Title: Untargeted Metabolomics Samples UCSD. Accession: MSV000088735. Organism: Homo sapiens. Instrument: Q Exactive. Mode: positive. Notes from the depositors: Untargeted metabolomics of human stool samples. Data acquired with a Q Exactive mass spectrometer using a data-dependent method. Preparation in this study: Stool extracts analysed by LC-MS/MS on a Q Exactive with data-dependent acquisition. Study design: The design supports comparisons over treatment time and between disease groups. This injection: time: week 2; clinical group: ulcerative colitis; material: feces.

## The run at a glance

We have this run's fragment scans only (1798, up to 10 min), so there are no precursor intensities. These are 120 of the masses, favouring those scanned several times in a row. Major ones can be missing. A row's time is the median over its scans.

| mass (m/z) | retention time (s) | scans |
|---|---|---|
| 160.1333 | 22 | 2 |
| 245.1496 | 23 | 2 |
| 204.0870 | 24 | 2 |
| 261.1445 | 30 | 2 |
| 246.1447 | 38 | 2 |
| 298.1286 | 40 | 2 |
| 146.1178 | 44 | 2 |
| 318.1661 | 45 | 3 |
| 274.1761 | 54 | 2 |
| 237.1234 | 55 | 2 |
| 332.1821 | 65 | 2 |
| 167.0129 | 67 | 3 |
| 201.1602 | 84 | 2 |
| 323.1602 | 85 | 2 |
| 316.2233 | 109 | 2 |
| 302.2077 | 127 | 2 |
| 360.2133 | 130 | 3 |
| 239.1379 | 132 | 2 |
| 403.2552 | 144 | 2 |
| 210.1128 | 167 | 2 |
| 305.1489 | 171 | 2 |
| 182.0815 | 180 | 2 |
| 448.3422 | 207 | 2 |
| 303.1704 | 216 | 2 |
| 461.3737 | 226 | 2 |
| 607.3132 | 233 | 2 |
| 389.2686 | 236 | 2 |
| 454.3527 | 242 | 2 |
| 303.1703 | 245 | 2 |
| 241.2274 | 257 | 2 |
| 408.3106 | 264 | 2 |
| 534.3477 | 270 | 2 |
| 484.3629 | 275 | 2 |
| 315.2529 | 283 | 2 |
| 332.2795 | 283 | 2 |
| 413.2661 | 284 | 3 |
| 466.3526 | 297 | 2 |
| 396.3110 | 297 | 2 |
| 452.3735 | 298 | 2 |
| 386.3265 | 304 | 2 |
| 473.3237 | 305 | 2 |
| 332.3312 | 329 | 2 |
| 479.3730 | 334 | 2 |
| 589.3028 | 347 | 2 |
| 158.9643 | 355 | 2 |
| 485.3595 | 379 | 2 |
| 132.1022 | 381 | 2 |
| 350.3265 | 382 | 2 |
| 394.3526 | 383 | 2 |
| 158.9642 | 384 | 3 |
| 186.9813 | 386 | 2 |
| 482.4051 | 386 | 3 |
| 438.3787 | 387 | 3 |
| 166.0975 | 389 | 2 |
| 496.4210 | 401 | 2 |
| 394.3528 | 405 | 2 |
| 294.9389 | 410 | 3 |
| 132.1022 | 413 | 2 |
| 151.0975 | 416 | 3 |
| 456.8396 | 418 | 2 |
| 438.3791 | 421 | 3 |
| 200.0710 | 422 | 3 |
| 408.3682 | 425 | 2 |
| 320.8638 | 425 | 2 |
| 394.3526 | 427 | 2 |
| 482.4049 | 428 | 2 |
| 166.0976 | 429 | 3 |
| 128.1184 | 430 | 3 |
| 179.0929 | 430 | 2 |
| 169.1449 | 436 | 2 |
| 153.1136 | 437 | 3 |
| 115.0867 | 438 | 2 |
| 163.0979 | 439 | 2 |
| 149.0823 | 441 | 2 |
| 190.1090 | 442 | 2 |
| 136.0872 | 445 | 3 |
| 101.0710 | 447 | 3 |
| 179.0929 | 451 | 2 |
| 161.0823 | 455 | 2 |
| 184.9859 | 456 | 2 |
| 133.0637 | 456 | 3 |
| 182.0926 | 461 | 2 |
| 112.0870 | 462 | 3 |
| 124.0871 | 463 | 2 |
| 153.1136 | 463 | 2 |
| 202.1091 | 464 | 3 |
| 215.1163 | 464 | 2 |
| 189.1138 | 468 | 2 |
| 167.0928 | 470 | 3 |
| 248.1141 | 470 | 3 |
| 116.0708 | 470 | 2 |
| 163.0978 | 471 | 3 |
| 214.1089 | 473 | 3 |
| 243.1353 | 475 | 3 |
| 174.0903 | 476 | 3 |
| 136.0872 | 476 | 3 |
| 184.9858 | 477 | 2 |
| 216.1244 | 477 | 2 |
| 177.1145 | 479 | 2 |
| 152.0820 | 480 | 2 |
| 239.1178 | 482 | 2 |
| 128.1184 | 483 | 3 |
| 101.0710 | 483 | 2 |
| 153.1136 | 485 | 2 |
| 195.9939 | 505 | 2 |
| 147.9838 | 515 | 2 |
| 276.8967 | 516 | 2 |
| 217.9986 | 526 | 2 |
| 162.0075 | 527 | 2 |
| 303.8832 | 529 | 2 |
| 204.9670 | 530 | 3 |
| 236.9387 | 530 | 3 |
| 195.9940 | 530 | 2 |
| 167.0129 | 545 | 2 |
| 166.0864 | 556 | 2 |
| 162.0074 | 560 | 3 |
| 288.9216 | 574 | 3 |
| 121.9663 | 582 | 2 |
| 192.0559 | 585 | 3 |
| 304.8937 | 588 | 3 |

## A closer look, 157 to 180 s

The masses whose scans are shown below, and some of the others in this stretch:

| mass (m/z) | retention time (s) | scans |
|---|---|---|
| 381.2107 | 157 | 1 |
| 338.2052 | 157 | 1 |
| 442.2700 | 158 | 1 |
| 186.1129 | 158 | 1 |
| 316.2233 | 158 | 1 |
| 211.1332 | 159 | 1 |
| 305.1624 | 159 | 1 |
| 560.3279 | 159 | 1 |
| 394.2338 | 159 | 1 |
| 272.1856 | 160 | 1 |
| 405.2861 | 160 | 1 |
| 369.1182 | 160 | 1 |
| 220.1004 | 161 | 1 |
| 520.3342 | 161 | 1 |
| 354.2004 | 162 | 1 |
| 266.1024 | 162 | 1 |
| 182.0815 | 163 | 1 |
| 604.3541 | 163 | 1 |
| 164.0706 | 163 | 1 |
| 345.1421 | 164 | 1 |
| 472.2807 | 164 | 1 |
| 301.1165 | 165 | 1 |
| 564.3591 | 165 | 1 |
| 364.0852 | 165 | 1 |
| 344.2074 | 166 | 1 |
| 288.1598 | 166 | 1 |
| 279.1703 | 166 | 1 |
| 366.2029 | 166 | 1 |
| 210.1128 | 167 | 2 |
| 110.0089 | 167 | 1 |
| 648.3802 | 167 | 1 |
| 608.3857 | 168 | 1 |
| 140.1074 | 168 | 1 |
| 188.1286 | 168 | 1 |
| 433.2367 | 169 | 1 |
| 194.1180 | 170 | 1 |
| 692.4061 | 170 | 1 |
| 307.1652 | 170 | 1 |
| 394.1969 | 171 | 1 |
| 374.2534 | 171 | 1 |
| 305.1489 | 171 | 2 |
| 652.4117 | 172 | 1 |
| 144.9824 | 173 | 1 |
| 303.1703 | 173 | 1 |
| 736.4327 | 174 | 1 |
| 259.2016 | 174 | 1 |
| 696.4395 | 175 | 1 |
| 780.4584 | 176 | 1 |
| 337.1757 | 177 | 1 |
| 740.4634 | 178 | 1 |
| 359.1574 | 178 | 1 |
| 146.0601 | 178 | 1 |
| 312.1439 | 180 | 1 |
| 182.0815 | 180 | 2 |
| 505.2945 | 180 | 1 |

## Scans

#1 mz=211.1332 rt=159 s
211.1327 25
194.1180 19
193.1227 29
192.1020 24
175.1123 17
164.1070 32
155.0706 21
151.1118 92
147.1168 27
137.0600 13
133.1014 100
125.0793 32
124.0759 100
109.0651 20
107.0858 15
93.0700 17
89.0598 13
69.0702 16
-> Ion C12H19O3+, likely [M+H]+ of C12H18O3; structure open. Confidence 0.94.
Peak formulas, by exact mass: 69.0702: C5H9+ | 93.0700: C7H9+ | 107.0858: C8H11+ | 109.0651: C7H9O+ | 133.1014: C10H13+ loss of C2H6O3 | 137.0600: C8H9O2+ loss of C4H10O | 147.1168: C11H15+ loss of CH2O2 + H2O | 151.1118: C10H15O+ loss of C2H4O2 | 155.0706: C8H11O3+ loss of C4H8 | 175.1123: C12H15O+ loss of 2 H2O | 193.1227: C12H17O2+ loss of H2O | 211.1327: C12H19O3+ (precursor)
Ranked candidates for C12H18O3 [M+H]+: Jasmonic acid, CCC=CCC1C(=O)CCC1CC(=O)O, p=27% | Botryosphaerinone, CCC=CCC1CC(=O)CC1CC(=O)O, p=4% | CCC=CCC12OC1CCC2CC(=O)O, p=3% | none of these, p=66%

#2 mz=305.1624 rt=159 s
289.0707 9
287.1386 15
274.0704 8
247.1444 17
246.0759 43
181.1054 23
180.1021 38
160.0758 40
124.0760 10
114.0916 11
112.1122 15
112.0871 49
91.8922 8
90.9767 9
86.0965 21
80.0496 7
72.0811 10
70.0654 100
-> By mass alone: 124.0760 C7H10NO+, 114.0916 C6H12NO+, 112.1122 C7H14N+, 112.0871 C5H10N3+, 86.0965 C5H12N+, 80.0496 C5H6N+, 72.0811 C4H10N+, 70.0654 C4H8N+. Commonly read as 70.0654 (proline immonium), though other structures fit.

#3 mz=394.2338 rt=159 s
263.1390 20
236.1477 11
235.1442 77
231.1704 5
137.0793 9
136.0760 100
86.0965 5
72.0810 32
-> Ion C20H32N3O5+, likely [M+H]+ of C20H31N3O5; structure open. Confidence 0.98.
Peak formulas, by exact mass: 72.0810: C4H10N+ | 86.0965: C5H12N+ | 136.0760: C8H10NO+ | 231.1704: C11H23N2O3+ | 235.1442: C13H19N2O2+ | 263.1390: C14H19N2O3+
Ranked candidates for C20H31N3O5 [M+H]+: Tyr-Val-Leu, CC(C)CC(NC(=O)C(NC(=O)C(N)Cc1ccc(O)cc1)C(C)C)C(=O)O, p=11% | Tyr-Val-Ile, CCC(C)C(NC(=O)C(NC(=O)C(N)Cc1ccc(O)cc1)C(C)C)C(=O)O, p=7% | none of these, p=82%

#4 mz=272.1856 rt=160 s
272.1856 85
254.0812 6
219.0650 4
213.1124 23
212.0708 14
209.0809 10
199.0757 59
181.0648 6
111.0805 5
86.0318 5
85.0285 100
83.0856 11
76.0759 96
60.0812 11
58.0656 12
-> Fragments are those of a acylcarnitine. Mass fits CAR 7:1, C14H25NO4, as [M+H]+.
Peak formulas, by exact mass: 58.0656: C3H8N+ | 60.0812: C3H10N+ | 76.0759: C3H10NO+ | 83.0856: C6H11+ | 85.0285: C4H5O2+ | 111.0805: C7H11O+ | 213.1124: C11H17O4+ loss of C3H9N | 272.1856: C14H26NO4+ (precursor)

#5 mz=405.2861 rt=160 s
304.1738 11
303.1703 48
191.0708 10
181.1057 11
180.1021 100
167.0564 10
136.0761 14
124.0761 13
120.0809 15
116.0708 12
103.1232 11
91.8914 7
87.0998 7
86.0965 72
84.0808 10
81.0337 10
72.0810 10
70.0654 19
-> Candidate ion formulas, none certain: C22H37N4O3+, score 0.59. The first would be C22H36N4O3 as [M+H]+. If C22H37N4O3+: fragments: 303.1703 C17H23N2O3+, 191.0708 C11H11O3+, 180.1021 C10H14NO2+, 167.0564 C6H7N4O2+, 136.0761 C8H10NO+, 124.0761 C7H10NO+, 120.0809 C8H10N+, 116.0708 C5H10NO2+, 103.1232 C5H15N2+, 86.0965 C5H12N+, 84.0808 C5H10N+, 81.0337 C5H5O+, 72.0810 C4H10N+, 70.0654 C4H8N+.

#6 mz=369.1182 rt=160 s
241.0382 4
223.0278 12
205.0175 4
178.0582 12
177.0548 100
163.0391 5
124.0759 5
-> Ion C17H21O9+, likely [M+H]+ of C17H20O9; structure open. Confidence 0.99.
Peak formulas, by exact mass: 163.0391: C9H7O3+ | 177.0548: C10H9O3+
Ranked candidates for C17H20O9 [M+H]+: COc1ccc(C=CC(=O)OC2CC(O)(C(=O)O)CC(O)C2O)cc1O, p=7% | Methyl chlorogenate, COC(=O)C1(O)CC(O)C(O)C(OC(=O)C=Cc2ccc(O)c(O)c2)C1, p=6% | 3-O-Feruloylquinic acid, COc1cc(C=CC(=O)OC2CC(O)(C(=O)O)CC(O)C2O)ccc1O, p=3% | COc1ccc(C=CC(=O)OC2C(O)CC(O)(C(=O)O)CC2O)cc1O, p=3% | none of these, p=81%

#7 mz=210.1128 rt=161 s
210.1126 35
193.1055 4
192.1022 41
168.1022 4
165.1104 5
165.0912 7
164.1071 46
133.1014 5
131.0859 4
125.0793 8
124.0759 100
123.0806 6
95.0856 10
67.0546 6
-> Ion C11H16NO3+, likely [M+H]+ of C11H15NO3; structure open. Confidence 0.76.
Peak formulas, by exact mass: 67.0546: C5H7+ | 95.0856: C7H11+ | 123.0806: C8H11O+ loss of C3H5NO2 | 124.0759: C7H10NO+ loss of C4H6O2 | 131.0859: C10H11+ loss of CH5NO3 | 133.1014: C10H13+ loss of CH3NO3 | 164.1071: C10H14NO+ loss of CH2O2 | 165.0912: C10H13O2+ loss of CH3NO | 168.1022: C9H14NO2+ loss of C2H2O | 192.1022: C11H14NO2+ loss of H2O | 210.1126: C11H16NO3+ (precursor)

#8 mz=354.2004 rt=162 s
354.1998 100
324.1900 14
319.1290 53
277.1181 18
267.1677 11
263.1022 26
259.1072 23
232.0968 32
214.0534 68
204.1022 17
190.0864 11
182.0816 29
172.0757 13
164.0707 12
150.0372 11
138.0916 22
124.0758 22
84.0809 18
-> Tentative composition C15H29N3NaO5+. A better scan would help confirm this.

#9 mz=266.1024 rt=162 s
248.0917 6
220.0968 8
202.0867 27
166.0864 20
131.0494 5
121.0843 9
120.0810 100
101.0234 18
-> [M+H]+ of C13H15NO5, probably N-succinyl-phenylalanine, O=C(O)CCC(=O)NC(Cc1ccccc1)C(=O)O. Confidence 0.74.
Peak formulas, by exact mass: 101.0234: C4H5O3+ (*C(=O)CCC(=O)O) | 120.0810: C8H10N+ phenylalanine immonium | 131.0494: C9H7O+ | 166.0864: C9H12NO2+ (*NC(Cc1ccccc1)C(=O)O) | 202.0867: C12H12NO2+ loss of CH2O2 + H2O | 220.0968: C12H14NO3+ loss of CH2O2 | 248.0917: C13H14NO4+ loss of H2O
Ranked candidates for C13H15NO5 [M+H]+: N-succinyl-phenylalanine, O=C(O)CCC(=O)NC(Cc1ccccc1)C(=O)O, p=74% | none of these, p=26%

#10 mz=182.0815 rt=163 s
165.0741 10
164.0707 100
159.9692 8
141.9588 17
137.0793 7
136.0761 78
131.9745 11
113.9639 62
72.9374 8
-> Composition C9H12NO3+; not identified further. May be an in-source fragment. Confidence 0.99.
Peak formulas, by exact mass: 136.0761: C8H10NO+ loss of CH2O2 | 164.0707: C9H10NO2+ loss of H2O

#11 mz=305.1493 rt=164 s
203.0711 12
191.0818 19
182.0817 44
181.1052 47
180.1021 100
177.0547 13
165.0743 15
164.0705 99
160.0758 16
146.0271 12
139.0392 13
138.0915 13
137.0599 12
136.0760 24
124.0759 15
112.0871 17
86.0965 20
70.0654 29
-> Composition C16H21N2O4+; not identified further. Confidence 0.99.
Peak formulas, by exact mass: 70.0654: C4H8N+ | 86.0965: C5H12N+ | 124.0759: C7H10NO+ | 136.0760: C8H10NO+ | 137.0599: C8H9O2+ | 138.0915: C8H12NO+ | 139.0392: C7H7O3+ | 160.0758: C10H10NO+ | 164.0705: C9H10NO2+ | 177.0547: C10H9O3+ | 180.1021: C10H14NO2+ | 182.0817: C9H12NO3+ | 191.0818: C10H11N2O2+ | 203.0711: C12H11O3+

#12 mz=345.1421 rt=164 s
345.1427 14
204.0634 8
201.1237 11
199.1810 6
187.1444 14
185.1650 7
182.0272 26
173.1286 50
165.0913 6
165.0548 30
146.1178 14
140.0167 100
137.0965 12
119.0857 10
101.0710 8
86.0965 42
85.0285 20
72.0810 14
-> Tentative composition C16H22N2NaO5+. Another ion of the same compound would help confirm this. Confidence 0.82.
Peak formulas, by exact mass: 72.0810: C4H10N+ | 85.0285: C4H5O2+ | 86.0965: C5H12N+ | 101.0710: C4H9N2O+ | 119.0857: C9H11+ | 137.0965: C9H13O+ | 146.1178: C7H16NO2+ | 165.0548: C9H9O3+ | 165.0913: C10H13O2+ | 173.1286: C8H17N2O2+ | 187.1444: C9H19N2O2+ | 201.1237: C9H17N2O3+ | 204.0634: C9H11NNaO3+ | 345.1427: C16H22N2NaO5+ (precursor)

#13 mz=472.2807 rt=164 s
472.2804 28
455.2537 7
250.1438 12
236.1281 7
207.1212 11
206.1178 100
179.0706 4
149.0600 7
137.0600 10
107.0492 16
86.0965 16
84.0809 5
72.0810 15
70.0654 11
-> Ion C26H38N3O5+, likely [M+H]+ of C26H37N3O5; structure open. Confidence 0.88. Class: Phenols.
Peak formulas, by exact mass: 70.0654: C4H8N+ | 72.0810: C4H10N+ | 84.0809: C5H10N+ | 86.0965: C5H12N+ | 107.0492: C7H7O+ | 137.0600: C8H9O2+ | 149.0600: C9H9O2+ | 179.0706: C10H11O3+ | 206.1178: C12H16NO2+ | 236.1281: C13H18NO3+ | 250.1438: C14H20NO3+ | 455.2537: C26H35N2O5+ loss of NH3 | 472.2804: C26H38N3O5+ (precursor)
Ranked candidates for C26H37N3O5 [M+H]+: COc1cc(CCC(=O)NCCCCNCCCNC(=O)CCc2ccc(O)cc2)ccc1O (in silico), p=18% | none of these, p=82%

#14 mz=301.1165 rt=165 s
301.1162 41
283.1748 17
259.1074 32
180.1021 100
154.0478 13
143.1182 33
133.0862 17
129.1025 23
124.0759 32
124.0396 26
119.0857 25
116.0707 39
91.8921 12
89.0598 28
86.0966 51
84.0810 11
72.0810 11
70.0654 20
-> Losses from the precursor: C2H2O to 259.1074. By mass alone: 143.1182 C7H15N2O+, 133.0862 C6H13O3+, 129.1025 C6H13N2O+, 124.0759 C7H10NO+, 124.0396 C6H6NO2+, 119.0857 C9H11+, 116.0707 C5H10NO2+, 89.0598 C4H9O2+, 86.0966 C5H12N+, 84.0810 C5H10N+, 72.0810 C4H10N+, 70.0654 C4H8N+. Commonly read as 133.0862 (polyethylene glycol unit), 89.0598 (polyethylene glycol unit), 86.0966 (leucine or isoleucine immonium), though other structures fit.

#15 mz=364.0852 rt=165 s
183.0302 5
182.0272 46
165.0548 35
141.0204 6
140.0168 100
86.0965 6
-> Ion C17H18NO6S+, likely [M+H]+ of C17H17NO6S; structure open. Confidence 0.96.
Peak formulas, by exact mass: 86.0965: C5H12N+ | 140.0168: C6H6NOS+ | 165.0548: C9H9O3+ | 182.0272: C8H8NO2S+

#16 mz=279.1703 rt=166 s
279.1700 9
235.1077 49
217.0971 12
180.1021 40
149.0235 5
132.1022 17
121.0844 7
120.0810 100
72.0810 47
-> Ion C15H23N2O3+, likely [M+H]+ of C15H22N2O3; structure open. Confidence 0.98. Class: Carboxylic acids and derivatives.
Peak formulas, by exact mass: 72.0810: C4H10N+ | 120.0810: C8H10N+ | 132.1022: C6H14NO2+ | 149.0235: C8H5O3+ | 180.1021: C10H14NO2+ loss of C5H9NO | 217.0971: C12H13N2O2+ | 235.1077: C12H15N2O3+ loss of C3H8 | 279.1700: C15H23N2O3+ (precursor)
Ranked candidates for C15H22N2O3 [M+H]+: COC(=O)C(Cc1ccccc1)NC(=O)C(N)C(C)C, p=20% | none of these, p=80%

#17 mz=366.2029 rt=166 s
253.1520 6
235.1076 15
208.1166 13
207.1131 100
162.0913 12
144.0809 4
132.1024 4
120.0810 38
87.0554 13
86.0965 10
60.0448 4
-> Ion C18H28N3O5+, likely [M+H]+ of C18H27N3O5; structure open. Confidence 0.98. Class: Polypeptides.
Peak formulas, by exact mass: 60.0448: C2H6NO+ | 86.0965: C5H12N+ | 87.0554: C3H7N2O+ | 120.0810: C8H10N+ | 132.1024: C6H14NO2+ | 144.0809: C10H10N+ | 162.0913: C10H12NO+ | 207.1131: C11H15N2O2+ | 235.1076: C12H15N2O3+
Ranked candidates for C18H27N3O5 [M+H]+: Ser-Phe-Leu, CC(C)CC(NC(=O)C(Cc1ccccc1)NC(=O)C(N)CO)C(=O)O, p=20% | Ser-Phe-Ile, CCC(C)C(NC(=O)C(Cc1ccccc1)NC(=O)C(N)CO)C(=O)O, p=14% | none of these, p=66%

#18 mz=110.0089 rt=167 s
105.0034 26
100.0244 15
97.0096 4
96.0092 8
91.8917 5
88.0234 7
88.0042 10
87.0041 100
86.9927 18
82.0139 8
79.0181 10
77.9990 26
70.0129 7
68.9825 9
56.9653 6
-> Reads as magnesium adduct ion (MgC3H4NO2+). Confidence 0.94.

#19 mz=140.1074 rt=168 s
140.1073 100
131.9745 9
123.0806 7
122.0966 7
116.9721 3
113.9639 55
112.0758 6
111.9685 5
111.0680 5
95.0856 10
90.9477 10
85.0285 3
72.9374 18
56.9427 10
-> Tentative composition C8H14NO+.

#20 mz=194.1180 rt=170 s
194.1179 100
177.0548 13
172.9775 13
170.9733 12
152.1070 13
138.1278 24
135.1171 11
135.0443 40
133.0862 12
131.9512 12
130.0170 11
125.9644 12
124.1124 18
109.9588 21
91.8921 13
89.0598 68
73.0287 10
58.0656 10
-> Ion C11H16NO2+, likely [M+H]+ of C11H15NO2; structure open. Confidence 0.80.
Peak formulas, by exact mass: 58.0656: C3H8N+ | 73.0287: C3H5O2+ | 124.1124: C8H14N+ loss of C3H2O2 | 135.0443: C8H7O2+ loss of C3H9N | 135.1171: C10H15+ loss of CHNO2 | 138.1278: C9H16N+ loss of C2O2 | 152.1070: C9H14NO+ loss of C2H2O | 194.1179: C11H16NO2+ (precursor)

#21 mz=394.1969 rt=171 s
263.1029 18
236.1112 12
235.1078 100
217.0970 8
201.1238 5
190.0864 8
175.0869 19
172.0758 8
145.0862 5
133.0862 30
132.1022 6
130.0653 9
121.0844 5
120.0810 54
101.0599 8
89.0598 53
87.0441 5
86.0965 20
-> Ion C19H28N3O6+, likely [M+H]+ of C19H27N3O6; structure open. Confidence 0.94. Class: Polypeptides.
Peak formulas, by exact mass: 86.0965: C5H12N+ | 87.0441: C4H7O2+ | 89.0598: C4H9O2+ | 101.0599: C5H9O2+ | 120.0810: C8H10N+ | 130.0653: C9H8N+ | 132.1022: C6H14NO2+ | 133.0862: C6H13O3+ | 145.0862: C7H13O3+ | 172.0758: C11H10NO+ | 175.0869: C10H11N2O+ | 190.0864: C11H12NO2+ | 201.1238: C9H17N2O3+ | 217.0970: C12H13N2O2+ | 235.1078: C12H15N2O3+ | 263.1029: C13H15N2O4+

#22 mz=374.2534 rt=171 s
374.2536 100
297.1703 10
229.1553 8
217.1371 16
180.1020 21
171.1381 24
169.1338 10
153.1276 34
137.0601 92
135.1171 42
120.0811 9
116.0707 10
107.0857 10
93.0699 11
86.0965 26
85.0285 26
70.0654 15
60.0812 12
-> Ion C19H36NO6+, likely [M+H]+ of C19H35NO6; structure open. Confidence 0.86. Class: Fatty Acyls.
Peak formulas, by exact mass: 60.0812: C3H10N+ | 70.0654: C4H8N+ | 85.0285: C4H5O2+ | 86.0965: C5H12N+ | 93.0699: C7H9+ | 107.0857: C8H11+ | 116.0707: C5H10NO2+ | 120.0811: C8H10N+ | 135.1171: C10H15+ | 137.0601: C8H9O2+ | 153.1276: C10H17O+ | 171.1381: C10H19O2+ | 180.1020: C10H14NO2+ | 297.1703: C16H25O5+ | 374.2536: C19H36NO6+ (precursor)

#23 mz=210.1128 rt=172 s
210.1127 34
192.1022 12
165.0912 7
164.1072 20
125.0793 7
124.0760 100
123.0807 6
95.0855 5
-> Ion C11H16NO3+, likely [M+H]+ of C11H15NO3; structure open. Confidence 0.79.
Peak formulas, by exact mass: 95.0855: C7H11+ | 123.0807: C8H11O+ loss of C3H5NO2 | 124.0760: C7H10NO+ loss of C4H6O2 | 164.1072: C10H14NO+ loss of CH2O2 | 165.0912: C10H13O2+ loss of CH3NO | 192.1022: C11H14NO2+ loss of H2O | 210.1127: C11H16NO3+ (precursor)

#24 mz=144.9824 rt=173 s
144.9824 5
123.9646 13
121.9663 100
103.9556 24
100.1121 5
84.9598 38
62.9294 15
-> Likely inorganic or metal-containing ion. Confidence 0.80.

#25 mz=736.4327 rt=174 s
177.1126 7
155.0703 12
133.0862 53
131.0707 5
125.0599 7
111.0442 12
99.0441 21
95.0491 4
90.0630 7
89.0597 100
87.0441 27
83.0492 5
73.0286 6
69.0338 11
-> Ion C32H66NO17+, likely [M+NH4]+ of C32H62O17; structure open. Confidence 0.88.
Peak formulas, by exact mass: 69.0338: C4H5O+ | 73.0286: C3H5O2+ | 83.0492: C5H7O+ | 87.0441: C4H7O2+ | 89.0597: C4H9O2+ | 95.0491: C6H7O+ | 99.0441: C5H7O2+ | 111.0442: C6H7O2+ | 125.0599: C7H9O2+ | 131.0707: C6H11O3+ | 133.0862: C6H13O3+ | 155.0703: C8H11O3+ | 177.1126: C8H17O4+
Ranked candidates for C32H62O17 [M+NH4]+: OCCOCCOCCOCCOCCOCCOCCOC1COC2C(OCCOCCOCCOCCOCCOCCO)COC12 (in silico), p=12% | none of these, p=88%

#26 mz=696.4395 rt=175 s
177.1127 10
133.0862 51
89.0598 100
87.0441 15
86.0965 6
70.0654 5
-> [M+NH4]+ of C30H62O16, probably HO-PEG15-OH, OCCOCCOCCOCCOCCOCCOCCOCCOCCOCCOCCOCCOCCOCCOCCO. Confidence 0.87. Class: Organooxygen compounds.
Peak formulas, by exact mass: 87.0441: C4H7O2+ | 89.0598: C4H9O2+ (*CCOCCO) | 133.0862: C6H13O3+ (*CCOCCOCCO) | 177.1127: C8H17O4+ (*CCOCCOCCOCCO)
Ranked candidates for C30H62O16 [M+NH4]+: HO-PEG15-OH, OCCOCCOCCOCCOCCOCCOCCOCCOCCOCCOCCOCCOCCOCCOCCO, p=87% | none of these, p=13%

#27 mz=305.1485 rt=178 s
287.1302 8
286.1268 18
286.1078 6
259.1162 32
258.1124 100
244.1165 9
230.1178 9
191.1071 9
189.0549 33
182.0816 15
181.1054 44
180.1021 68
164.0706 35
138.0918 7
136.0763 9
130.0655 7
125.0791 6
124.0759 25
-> By mass alone: 138.0918 C8H12NO+, 136.0763 C8H10NO+, 130.0655 C9H8N+, 124.0759 C7H10NO+.

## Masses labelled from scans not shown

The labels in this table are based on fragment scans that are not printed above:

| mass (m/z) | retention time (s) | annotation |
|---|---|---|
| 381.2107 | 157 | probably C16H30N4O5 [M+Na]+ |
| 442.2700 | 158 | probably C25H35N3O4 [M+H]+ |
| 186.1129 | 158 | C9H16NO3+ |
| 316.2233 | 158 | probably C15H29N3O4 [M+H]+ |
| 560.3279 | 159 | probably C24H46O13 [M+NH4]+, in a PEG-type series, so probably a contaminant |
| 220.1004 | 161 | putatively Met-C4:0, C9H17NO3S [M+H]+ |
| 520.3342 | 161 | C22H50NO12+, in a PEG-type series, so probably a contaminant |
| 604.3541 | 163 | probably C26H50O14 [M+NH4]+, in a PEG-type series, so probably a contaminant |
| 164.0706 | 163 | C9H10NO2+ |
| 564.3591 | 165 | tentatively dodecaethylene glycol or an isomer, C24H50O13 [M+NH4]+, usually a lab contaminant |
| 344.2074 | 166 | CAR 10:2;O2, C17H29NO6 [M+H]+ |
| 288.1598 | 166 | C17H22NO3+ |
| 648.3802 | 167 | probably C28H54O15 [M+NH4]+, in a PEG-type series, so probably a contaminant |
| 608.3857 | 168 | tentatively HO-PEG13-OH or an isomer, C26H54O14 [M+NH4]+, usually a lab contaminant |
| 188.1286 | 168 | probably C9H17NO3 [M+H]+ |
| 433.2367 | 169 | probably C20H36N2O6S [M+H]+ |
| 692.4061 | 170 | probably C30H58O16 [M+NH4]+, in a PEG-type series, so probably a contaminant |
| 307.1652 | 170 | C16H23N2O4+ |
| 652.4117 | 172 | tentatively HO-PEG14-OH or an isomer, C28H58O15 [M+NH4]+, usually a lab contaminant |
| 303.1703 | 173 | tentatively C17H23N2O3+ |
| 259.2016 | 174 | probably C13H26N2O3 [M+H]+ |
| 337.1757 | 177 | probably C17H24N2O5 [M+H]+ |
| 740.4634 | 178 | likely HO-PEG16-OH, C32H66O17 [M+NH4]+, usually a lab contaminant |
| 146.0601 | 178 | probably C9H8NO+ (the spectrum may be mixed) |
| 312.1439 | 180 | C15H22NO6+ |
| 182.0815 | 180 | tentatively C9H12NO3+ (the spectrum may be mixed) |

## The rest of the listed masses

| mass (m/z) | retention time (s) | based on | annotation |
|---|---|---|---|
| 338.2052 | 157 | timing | probably [M+Na]+ of the molecule that gives 316.2233 (C15H29N3O4) |
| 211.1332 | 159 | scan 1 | probably C12H18O3 [M+H]+ |
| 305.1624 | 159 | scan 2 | no label |
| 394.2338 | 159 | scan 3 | probably C20H31N3O5 [M+H]+ |
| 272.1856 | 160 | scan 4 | CAR 7:1, C14H25NO4 [M+H]+ |
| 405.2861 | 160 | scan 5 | no label |
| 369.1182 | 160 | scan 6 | probably C17H20O9 [M+H]+ |
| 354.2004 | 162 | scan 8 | tentatively C15H29N3NaO5+ |
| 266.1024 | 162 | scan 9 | likely N-succinyl-phenylalanine, C13H15NO5 [M+H]+ |
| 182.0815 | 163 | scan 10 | C9H12NO3+ |
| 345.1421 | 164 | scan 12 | tentatively C16H22N2NaO5+ |
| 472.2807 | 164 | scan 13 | probably C26H37N3O5 [M+H]+ |
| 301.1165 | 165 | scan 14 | no label |
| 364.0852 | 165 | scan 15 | probably C17H17NO6S [M+H]+ |
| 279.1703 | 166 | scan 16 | probably C15H22N2O3 [M+H]+ |
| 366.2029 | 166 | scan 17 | probably C18H27N3O5 [M+H]+ |
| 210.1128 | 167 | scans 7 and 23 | probably C11H15NO3 [M+H]+ |
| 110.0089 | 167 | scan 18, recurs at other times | probably a magnesium adduct ion (perhaps background, or a peak's tail) |
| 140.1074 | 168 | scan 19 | tentatively C8H14NO+ |
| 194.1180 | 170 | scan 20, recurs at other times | probably C11H15NO2 [M+H]+ (perhaps background, or a peak's tail) |
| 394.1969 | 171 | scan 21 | probably C19H27N3O6 [M+H]+ |
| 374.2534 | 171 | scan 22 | probably C19H35NO6 [M+H]+ |
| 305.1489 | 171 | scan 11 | C16H21N2O4+ |
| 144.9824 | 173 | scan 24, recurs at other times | probably an inorganic or metal-containing ion (perhaps background, or a peak's tail) |
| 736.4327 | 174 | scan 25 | probably C32H62O17 [M+NH4]+, in a PEG-type series, so probably a contaminant |
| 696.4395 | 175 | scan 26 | likely HO-PEG15-OH, C30H62O16 [M+NH4]+, usually a lab contaminant |
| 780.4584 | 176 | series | likely a PEG-type polymer or detergent, one of a series 44.026 Da apart in neutral mass |
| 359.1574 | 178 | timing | probably [M+Na]+ of the molecule that gives 337.1757 (C17H24N2O5) |
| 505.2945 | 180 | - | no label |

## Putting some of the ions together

- At 158 s, 2 masses probably come from one molecule, C15H29N3O4: 316.2233 [M+H]+ and 338.2052 [M+Na]+.
- At 177 s, 2 masses probably come from one molecule, C17H24N2O5: 337.1757 [M+H]+ and 359.1574 [M+Na]+.